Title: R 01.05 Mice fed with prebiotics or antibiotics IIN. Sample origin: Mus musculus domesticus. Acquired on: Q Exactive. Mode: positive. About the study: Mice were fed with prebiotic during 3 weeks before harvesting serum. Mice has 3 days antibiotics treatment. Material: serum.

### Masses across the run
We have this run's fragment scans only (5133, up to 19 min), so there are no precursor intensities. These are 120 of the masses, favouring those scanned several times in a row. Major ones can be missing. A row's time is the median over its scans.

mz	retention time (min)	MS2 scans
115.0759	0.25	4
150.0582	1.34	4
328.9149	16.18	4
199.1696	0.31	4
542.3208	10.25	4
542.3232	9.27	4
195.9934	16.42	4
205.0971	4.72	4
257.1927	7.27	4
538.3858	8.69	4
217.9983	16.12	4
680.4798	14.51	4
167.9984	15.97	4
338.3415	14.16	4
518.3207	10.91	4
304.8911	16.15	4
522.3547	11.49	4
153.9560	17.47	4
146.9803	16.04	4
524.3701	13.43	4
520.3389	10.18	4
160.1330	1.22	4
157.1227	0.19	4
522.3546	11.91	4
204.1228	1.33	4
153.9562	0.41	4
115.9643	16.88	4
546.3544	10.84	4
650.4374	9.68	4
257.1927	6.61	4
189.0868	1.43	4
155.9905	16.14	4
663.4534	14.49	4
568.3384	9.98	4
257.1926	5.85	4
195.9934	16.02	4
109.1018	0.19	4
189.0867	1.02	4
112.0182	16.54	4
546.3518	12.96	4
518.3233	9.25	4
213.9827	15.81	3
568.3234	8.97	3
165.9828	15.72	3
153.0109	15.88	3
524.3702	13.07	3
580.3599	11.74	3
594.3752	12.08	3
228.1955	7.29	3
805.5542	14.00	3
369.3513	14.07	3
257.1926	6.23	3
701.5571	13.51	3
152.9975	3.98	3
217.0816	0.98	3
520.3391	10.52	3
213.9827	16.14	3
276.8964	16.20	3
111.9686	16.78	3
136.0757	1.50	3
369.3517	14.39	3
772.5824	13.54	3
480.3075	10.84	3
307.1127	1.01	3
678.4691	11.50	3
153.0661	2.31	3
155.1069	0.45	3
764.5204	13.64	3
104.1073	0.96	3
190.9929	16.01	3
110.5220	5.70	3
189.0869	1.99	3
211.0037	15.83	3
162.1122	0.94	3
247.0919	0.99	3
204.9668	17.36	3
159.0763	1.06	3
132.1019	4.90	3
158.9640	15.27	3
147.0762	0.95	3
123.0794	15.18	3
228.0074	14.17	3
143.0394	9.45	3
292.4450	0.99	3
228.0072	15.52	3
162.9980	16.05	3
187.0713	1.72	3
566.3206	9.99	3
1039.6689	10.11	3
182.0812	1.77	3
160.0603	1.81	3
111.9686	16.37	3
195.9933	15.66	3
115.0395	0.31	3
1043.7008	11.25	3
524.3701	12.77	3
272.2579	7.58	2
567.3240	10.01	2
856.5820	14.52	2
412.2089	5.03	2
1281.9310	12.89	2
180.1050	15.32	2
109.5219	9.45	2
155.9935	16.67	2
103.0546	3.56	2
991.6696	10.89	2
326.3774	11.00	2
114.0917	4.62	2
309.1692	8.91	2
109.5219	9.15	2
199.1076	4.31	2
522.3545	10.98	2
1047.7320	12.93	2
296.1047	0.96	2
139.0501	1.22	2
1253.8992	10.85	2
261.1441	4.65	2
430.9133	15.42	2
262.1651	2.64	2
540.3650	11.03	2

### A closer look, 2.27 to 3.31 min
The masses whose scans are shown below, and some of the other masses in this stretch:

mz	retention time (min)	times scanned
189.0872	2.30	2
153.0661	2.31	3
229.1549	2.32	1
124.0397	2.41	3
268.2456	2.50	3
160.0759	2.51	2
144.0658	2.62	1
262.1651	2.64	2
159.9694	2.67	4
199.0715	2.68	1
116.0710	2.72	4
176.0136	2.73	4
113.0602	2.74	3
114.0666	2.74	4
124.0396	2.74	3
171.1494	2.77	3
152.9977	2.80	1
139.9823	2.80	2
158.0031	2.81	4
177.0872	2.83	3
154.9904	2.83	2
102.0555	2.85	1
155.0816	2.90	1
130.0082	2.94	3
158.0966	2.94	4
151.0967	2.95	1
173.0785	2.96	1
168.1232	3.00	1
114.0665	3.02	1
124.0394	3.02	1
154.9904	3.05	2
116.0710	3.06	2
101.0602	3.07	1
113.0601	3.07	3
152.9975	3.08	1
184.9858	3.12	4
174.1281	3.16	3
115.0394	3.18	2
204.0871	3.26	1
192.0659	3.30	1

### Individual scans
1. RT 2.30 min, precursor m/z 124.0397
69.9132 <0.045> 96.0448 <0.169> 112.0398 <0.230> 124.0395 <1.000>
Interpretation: Best ion formula, uncertain: C6H6NO2+. A better scan would help confirm this.
Assigned peaks: m/z 96.0448 C5H6NO+ (loss of CO) | m/z 124.0395 C6H6NO2+ precursor

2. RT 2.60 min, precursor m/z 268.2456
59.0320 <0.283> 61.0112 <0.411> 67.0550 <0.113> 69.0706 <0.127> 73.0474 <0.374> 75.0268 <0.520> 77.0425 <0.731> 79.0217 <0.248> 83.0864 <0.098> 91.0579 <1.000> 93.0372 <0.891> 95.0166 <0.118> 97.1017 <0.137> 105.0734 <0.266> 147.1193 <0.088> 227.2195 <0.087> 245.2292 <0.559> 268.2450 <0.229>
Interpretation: By mass alone: 67.0550 C5H7+. No formula scored well. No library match.

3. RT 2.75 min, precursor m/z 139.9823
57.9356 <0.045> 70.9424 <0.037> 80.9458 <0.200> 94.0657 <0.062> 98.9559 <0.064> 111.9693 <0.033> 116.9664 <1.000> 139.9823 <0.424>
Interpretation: Likely inorganic or metal-containing ion.

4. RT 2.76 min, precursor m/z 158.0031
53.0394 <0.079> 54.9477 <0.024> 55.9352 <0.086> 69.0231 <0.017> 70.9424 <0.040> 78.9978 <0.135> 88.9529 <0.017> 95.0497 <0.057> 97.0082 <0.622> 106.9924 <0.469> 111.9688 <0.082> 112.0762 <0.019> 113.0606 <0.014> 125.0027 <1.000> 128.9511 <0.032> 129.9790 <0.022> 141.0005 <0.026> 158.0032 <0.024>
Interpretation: By mass alone: 53.0394 C4H5+. No formula scored well. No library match.

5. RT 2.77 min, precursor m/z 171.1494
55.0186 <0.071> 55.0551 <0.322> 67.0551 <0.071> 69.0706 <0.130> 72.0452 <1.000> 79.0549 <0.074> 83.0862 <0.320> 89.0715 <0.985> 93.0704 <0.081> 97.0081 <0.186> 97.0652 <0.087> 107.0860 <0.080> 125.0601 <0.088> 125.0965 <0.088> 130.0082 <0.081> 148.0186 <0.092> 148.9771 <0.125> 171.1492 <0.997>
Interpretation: Likely formula C9H18N2O ([M+H]+, ion C9H19N2O+).
Possible structures for C9H18N2O [M+H]+ (probability): 3-Cyclohexyl-1,1-dimethylurea, CN(C)C(=O)NC1CCCCC1 0.37 | something else 0.63
Assigned peaks: m/z 55.0186 C3H3O+ | m/z 55.0551 C4H7+ | m/z 67.0551 C5H7+ | m/z 69.0706 C5H9+ | m/z 72.0452 C3H6NO+ (loss of C6H13N) | m/z 79.0549 C6H7+ | m/z 83.0862 C6H11+ (loss of C3H8N2O) | m/z 89.0715 C3H9N2O+ (loss of C6H10) | m/z 93.0704 C7H9+ | m/z 97.0652 C6H9O+ (loss of C3H10N2) | m/z 107.0860 C8H11+ | m/z 125.0965 C8H13O+ (loss of CH6N2) | m/z 171.1492 C9H19N2O+ precursor

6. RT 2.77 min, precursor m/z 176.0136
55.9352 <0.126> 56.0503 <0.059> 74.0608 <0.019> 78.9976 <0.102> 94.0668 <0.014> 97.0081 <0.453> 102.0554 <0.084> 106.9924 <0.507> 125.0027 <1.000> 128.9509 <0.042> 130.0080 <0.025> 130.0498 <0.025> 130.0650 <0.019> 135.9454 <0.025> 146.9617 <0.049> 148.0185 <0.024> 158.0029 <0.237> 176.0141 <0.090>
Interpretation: Mass differences fit H2O to 158.0029. By mass alone: 56.0503 C3H6N+. No formula scored well. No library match.

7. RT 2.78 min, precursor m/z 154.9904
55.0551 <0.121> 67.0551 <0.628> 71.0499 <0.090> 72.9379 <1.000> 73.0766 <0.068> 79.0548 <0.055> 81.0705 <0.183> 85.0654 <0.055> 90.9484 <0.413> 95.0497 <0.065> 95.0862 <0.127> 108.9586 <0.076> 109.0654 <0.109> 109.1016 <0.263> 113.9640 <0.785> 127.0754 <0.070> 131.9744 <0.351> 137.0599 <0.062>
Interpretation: Probably not a sample metabolite as such: iron adduct ion, FeC4H7N2O+.

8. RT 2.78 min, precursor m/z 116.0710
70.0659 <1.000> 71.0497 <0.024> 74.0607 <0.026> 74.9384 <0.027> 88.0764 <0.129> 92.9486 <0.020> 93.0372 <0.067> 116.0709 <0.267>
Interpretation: Likely Proline, O=C(O)C1CCCN1 (C5H9NO2, [M+H]+).
Possible structures for C5H9NO2 [M+H]+ (probability): Proline, O=C(O)C1CCCN1 0.72 | something else 0.28
Assigned peaks: m/z 70.0659 C4H8N+ pyrrolinium (proline/pyrrolidine immonium) | m/z 88.0764 C4H10NO+ (loss of CO) | m/z 116.0709 C5H10NO2+ precursor

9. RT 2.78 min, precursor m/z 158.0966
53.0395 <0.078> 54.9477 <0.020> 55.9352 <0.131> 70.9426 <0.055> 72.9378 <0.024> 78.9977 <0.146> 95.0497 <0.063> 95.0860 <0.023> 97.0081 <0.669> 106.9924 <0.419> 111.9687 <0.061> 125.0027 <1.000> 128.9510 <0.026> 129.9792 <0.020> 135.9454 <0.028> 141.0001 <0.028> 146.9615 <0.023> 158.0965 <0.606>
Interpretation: By mass alone: 53.0395 C4H5+. No formula scored well. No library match.

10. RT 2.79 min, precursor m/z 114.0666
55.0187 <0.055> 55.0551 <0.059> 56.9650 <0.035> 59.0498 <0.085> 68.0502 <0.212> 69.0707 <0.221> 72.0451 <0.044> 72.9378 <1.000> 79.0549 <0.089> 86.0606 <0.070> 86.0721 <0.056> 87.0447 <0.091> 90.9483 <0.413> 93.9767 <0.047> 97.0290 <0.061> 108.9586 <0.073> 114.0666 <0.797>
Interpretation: Best ion formula, uncertain: C4H8N3O+.

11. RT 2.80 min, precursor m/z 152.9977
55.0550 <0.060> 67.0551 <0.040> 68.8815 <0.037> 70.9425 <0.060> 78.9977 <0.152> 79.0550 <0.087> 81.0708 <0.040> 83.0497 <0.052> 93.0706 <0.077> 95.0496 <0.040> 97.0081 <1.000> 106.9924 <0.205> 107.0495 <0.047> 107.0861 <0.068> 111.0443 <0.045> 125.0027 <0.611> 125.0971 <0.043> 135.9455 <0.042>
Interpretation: Likely metal adduct ion.

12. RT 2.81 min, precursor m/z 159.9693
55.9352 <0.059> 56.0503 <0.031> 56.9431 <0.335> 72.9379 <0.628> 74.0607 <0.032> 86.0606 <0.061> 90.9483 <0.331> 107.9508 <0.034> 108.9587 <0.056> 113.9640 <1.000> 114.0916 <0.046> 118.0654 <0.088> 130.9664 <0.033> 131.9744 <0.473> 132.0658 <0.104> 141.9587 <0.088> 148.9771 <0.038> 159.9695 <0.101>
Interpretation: Likely inorganic or metal-containing ion.

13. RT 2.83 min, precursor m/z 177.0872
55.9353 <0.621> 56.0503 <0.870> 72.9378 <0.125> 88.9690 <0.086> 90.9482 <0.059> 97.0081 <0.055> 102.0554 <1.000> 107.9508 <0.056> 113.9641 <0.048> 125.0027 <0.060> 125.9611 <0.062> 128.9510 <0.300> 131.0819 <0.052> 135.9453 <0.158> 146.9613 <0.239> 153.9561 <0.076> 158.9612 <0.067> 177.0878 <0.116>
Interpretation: [M+H]+ of C6H12N2O4; best candidate, uncertain: Ethylenediaminediacetic acid, O=C(O)CNCCNCC(=O)O. Likely class: Carboxylic acids and derivatives.
Possible structures for C6H12N2O4 [M+H]+ (probability): Ethylenediaminediacetic acid, O=C(O)CNCCNCC(=O)O 0.70 | 2-amino-4-(2-aminoacetyl)oxybutanoic acid, NCC(=O)OCCC(N)C(=O)O 0.05 | something else 0.25
Assigned peaks: m/z 56.0503 C3H6N+ | m/z 102.0554 C4H8NO2+ (loss of C2H5NO2) | m/z 131.0819 C5H11N2O2+ (loss of CH2O2) | m/z 177.0878 C6H13N2O4+ precursor

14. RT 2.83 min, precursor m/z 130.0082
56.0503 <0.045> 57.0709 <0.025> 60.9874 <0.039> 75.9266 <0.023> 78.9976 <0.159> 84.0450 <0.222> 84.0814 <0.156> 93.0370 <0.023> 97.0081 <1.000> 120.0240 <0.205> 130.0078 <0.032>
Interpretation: Probably not a sample metabolite as such: aluminium adduct ion, AlC3H5NO3+.

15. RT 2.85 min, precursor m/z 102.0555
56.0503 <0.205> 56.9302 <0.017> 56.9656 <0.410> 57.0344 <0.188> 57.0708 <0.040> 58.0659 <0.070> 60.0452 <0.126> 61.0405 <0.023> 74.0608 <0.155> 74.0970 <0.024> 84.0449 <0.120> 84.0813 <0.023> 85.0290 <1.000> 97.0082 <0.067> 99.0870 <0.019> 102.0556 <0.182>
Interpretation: Likely formula C4H7NO2 ([M+H]+, ion C4H8NO2+).
Possible structures for C4H7NO2 [M+H]+ (probability): Acetoacetamide, CC(=O)CC(N)=O 0.27 | something else 0.73
Assigned peaks: m/z 56.0503 C3H6N+ (loss of CH2O2) | m/z 57.0344 C3H5O+ (loss of CH3NO) | m/z 58.0659 C3H8N+ (loss of CO2) | m/z 60.0452 C2H6NO+ (loss of C2H2O) | m/z 74.0608 C3H8NO+ (loss of CO) | m/z 84.0449 C4H6NO+ (loss of H2O) | m/z 85.0290 C4H5O2+ (loss of NH3) | m/z 102.0556 C4H8NO2+ precursor

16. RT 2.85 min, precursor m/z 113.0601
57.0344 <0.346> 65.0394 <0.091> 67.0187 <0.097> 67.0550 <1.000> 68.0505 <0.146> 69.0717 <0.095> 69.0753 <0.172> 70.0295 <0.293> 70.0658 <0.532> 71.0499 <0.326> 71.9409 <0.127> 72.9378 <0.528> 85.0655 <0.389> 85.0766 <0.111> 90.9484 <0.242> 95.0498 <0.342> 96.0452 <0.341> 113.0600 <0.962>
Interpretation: Mass differences fit H2O to 95.0498, CO to 85.0655, C2H2O to 71.0499, CH2O2 to 67.0550. By mass alone: 95.0498 C6H7O+, 85.0655 C5H9O+, 71.0499 C4H7O+, 70.0295 C3H4NO+, 67.0550 C5H7+, 67.0187 C4H3O+, 65.0394 C5H5+, 57.0344 C3H5O+. No formula scored well. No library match.

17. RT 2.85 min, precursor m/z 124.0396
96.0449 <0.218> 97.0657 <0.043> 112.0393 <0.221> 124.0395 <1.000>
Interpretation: Best ion formula, uncertain: C6H6NO2+.
Assigned peaks: m/z 96.0449 C5H6NO+ (loss of CO) | m/z 124.0395 C6H6NO2+ precursor

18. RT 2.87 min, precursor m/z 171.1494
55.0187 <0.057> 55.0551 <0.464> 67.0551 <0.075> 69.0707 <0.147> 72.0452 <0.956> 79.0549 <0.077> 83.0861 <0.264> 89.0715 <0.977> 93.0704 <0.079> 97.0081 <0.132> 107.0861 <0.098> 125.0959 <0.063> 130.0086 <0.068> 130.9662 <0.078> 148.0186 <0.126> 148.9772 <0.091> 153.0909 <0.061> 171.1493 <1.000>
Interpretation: Likely formula C9H18N2O ([M+H]+, ion C9H19N2O+).
Possible structures for C9H18N2O [M+H]+ (probability): 3-Cyclohexyl-1,1-dimethylurea, CN(C)C(=O)NC1CCCCC1 0.37 | something else 0.63
Assigned peaks: m/z 55.0187 C3H3O+ | m/z 55.0551 C4H7+ | m/z 67.0551 C5H7+ | m/z 69.0707 C5H9+ | m/z 72.0452 C3H6NO+ (loss of C6H13N) | m/z 79.0549 C6H7+ | m/z 83.0861 C6H11+ (loss of C3H8N2O) | m/z 89.0715 C3H9N2O+ (loss of C6H10) | m/z 93.0704 C7H9+ | m/z 107.0861 C8H11+ | m/z 125.0959 C8H13O+ (loss of CH6N2) | m/z 171.1493 C9H19N2O+ precursor

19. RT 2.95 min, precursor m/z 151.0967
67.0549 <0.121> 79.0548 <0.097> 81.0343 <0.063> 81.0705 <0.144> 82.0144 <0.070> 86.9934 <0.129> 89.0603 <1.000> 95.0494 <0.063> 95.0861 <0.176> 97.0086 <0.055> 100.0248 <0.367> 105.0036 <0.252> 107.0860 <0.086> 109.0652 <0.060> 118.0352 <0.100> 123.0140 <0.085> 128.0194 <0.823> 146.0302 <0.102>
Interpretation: Likely Triethylene glycol, OCCOCCOCCO (C6H14O4, [M+H]+). Much of the strong signal is not assigned to this ion.

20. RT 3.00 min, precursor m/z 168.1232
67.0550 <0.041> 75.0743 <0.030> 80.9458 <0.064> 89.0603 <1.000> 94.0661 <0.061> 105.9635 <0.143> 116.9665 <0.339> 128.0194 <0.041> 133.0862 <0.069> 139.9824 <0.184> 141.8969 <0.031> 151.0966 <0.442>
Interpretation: Appears at about the same time as scan 19, and the two masses fit one molecule, C6H14O4, as [M+H]+ there and [M+NH4]+ here. Likely Triethylene glycol, OCCOCCOCCO (C6H14O4, [M+NH4]+). Likely class: Organooxygen compounds.
Possible structures for C6H14O4 [M+NH4]+ (probability): Triethylene glycol, OCCOCCOCCO 0.81 | something else 0.19
Assigned peaks: m/z 67.0550 C5H7+ | m/z 89.0603 C4H9O2+ | m/z 133.0862 C6H13O3+ (loss of H2O + NH3) | m/z 151.0966 C6H15O4+ (loss of NH3)

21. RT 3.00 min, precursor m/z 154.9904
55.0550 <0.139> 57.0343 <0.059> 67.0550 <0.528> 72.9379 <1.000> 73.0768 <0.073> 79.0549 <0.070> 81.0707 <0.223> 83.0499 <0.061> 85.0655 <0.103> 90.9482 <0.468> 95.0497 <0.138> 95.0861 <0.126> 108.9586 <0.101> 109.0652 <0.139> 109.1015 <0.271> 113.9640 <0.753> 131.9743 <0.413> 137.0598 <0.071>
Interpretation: Probably not a sample metabolite as such: iron adduct ion, FeC4H7N2O+.

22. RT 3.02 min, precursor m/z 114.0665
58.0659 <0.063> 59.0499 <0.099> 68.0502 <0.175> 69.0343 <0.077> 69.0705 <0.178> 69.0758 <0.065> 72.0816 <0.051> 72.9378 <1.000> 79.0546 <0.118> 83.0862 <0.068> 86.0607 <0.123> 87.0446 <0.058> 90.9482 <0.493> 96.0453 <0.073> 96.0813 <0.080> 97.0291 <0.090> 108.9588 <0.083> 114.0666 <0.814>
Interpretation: Best ion formula, uncertain: C4H8N3O+.

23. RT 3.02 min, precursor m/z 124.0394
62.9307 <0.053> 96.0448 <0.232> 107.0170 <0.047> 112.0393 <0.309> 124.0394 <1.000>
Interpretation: Best ion formula, uncertain: C6H6NO2+.
Assigned peaks: m/z 96.0448 C5H6NO+ (loss of CO) | m/z 124.0394 C6H6NO2+ precursor

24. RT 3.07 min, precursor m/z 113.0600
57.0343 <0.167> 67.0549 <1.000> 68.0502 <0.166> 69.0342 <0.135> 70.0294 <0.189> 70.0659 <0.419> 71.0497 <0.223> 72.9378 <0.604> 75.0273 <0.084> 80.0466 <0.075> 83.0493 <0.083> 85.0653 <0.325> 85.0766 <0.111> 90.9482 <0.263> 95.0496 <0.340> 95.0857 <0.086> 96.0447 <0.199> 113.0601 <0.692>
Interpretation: Mass differences fit H2O to 95.0496, CO to 85.0653, C2H2O to 71.0497, CH2O2 to 67.0549. By mass alone: 95.0496 C6H7O+, 85.0653 C5H9O+, 83.0493 C5H7O+, 71.0497 C4H7O+, 70.0294 C3H4NO+, 69.0342 C4H5O+, 68.0502 C4H6N+, 67.0549 C5H7+, 57.0343 C3H5O+. No formula scored well. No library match.

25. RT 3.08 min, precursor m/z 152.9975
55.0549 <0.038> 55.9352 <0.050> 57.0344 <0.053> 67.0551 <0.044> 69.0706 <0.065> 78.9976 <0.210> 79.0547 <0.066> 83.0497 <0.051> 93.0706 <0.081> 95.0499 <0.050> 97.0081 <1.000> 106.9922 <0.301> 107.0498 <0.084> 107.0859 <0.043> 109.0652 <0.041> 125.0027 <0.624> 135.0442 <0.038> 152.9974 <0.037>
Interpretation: Likely metal adduct ion.

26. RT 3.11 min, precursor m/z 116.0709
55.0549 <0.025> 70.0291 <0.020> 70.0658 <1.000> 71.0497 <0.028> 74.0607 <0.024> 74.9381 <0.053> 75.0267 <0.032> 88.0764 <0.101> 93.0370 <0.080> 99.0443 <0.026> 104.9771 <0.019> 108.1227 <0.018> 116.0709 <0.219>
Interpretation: Likely Proline, O=C(O)C1CCCN1 (C5H9NO2, [M+H]+).
Possible structures for C5H9NO2 [M+H]+ (probability): Proline, O=C(O)C1CCCN1 0.72 | something else 0.28
Assigned peaks: m/z 70.0658 C4H8N+ pyrrolinium (proline/pyrrolidine immonium) | m/z 88.0764 C4H10NO+ (loss of CO) | m/z 116.0709 C5H10NO2+ precursor

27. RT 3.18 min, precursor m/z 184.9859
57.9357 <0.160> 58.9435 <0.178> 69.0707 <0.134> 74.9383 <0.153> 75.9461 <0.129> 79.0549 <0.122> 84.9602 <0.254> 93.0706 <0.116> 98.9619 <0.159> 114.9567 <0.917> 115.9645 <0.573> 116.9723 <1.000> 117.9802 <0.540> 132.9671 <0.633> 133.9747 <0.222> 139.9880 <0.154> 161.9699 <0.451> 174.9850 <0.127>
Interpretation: Likely inorganic or metal-containing ion.

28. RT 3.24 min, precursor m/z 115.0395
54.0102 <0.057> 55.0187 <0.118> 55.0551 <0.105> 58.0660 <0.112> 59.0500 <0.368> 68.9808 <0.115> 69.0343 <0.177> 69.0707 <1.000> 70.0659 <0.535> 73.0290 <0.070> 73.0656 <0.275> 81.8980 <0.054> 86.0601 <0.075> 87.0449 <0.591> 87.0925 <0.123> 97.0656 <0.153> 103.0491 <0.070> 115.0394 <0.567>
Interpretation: Mass differences fit CO to 87.0449, CH2O2 to 69.0343, C2H4O2 to 55.0187. By mass alone: 87.0449 C4H7O2+, 73.0290 C3H5O2+, 69.0343 C4H5O+, 59.0500 C3H7O+, 55.0551 C4H7+, 55.0187 C3H3O+. No formula scored well. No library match.

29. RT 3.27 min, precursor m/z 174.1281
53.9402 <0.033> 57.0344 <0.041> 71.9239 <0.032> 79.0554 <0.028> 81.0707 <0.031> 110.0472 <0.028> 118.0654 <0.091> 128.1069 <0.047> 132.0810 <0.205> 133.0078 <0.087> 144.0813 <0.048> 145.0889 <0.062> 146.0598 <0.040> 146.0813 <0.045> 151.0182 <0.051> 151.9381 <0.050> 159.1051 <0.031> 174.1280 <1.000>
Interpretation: The ion is C12H16N+. A better scan would help confirm this.

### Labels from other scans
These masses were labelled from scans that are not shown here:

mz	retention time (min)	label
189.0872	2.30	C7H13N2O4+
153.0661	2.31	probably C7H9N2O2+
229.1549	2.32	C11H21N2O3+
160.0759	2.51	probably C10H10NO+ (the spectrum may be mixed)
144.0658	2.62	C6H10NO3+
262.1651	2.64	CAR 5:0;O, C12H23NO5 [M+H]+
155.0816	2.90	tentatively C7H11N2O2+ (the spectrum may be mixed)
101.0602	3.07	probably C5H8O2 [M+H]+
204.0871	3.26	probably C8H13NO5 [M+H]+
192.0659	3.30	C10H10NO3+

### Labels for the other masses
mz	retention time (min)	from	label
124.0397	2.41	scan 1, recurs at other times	tentatively C6H6NO2+ (perhaps background, or a peak's tail)
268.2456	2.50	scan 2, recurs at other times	unknown (perhaps background, or a peak's tail)
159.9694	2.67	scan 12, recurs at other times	probably an inorganic or metal-containing ion (perhaps background, or a peak's tail)
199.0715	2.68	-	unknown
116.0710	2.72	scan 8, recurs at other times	likely Proline, C5H9NO2 [M+H]+ (perhaps background, or a peak's tail)
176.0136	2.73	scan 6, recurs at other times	unknown (perhaps background, or a peak's tail)
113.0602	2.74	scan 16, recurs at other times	unknown (perhaps background, or a peak's tail)
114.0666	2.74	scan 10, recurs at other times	tentatively C4H8N3O+ (perhaps background, or a peak's tail)
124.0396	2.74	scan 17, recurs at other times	tentatively C6H6NO2+ (perhaps background, or a peak's tail)
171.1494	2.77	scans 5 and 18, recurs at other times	probably C9H18N2O [M+H]+ (perhaps background, or a peak's tail)
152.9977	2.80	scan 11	probably a metal adduct ion
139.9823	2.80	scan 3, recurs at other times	probably an inorganic or metal-containing ion (perhaps background, or a peak's tail)
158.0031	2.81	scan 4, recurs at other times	unknown (perhaps background, or a peak's tail)
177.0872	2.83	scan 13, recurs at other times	tentatively Ethylenediaminediacetic acid, C6H12N2O4 [M+H]+ (perhaps background, or a peak's tail)
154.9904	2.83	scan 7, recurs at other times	probably an iron adduct ion (perhaps background, or a peak's tail)
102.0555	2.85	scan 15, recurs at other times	probably C4H7NO2 [M+H]+ (perhaps background, or a peak's tail)
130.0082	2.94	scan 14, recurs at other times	probably an aluminium adduct ion (perhaps background, or a peak's tail)
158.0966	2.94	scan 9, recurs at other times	unknown (perhaps background, or a peak's tail)
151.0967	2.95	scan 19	likely Triethylene glycol, C6H14O4 [M+H]+ (the spectrum may be mixed), usually a lab contaminant
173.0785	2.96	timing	probably [M+Na]+ of the molecule that gives 151.0967 (likely Triethylene glycol), usually a lab contaminant
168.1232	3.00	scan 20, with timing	probably [M+NH4]+ of the molecule that gives 151.0967 (likely Triethylene glycol), usually a lab contaminant
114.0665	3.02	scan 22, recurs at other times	tentatively C4H8N3O+ (perhaps background, or a peak's tail)
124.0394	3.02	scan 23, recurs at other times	tentatively C6H6NO2+ (perhaps background, or a peak's tail)
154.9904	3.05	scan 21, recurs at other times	probably an iron adduct ion (perhaps background, or a peak's tail)
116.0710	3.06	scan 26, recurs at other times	likely Proline, C5H9NO2 [M+H]+ (perhaps background, or a peak's tail)
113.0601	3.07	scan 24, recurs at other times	unknown (perhaps background, or a peak's tail)
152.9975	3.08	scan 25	probably a metal adduct ion
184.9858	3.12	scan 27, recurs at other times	probably an inorganic or metal-containing ion (perhaps background, or a peak's tail)
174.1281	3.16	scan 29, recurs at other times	probably C12H16N+ (perhaps background, or a peak's tail)
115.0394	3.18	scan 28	unknown

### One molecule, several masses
- At 2.95 min, 3 masses probably come from one molecule, likely Triethylene glycol (C6H14O4), usually a lab contaminant: 151.0967 [M+H]+, 173.0785 [M+Na]+ and 168.1232 [M+NH4]+.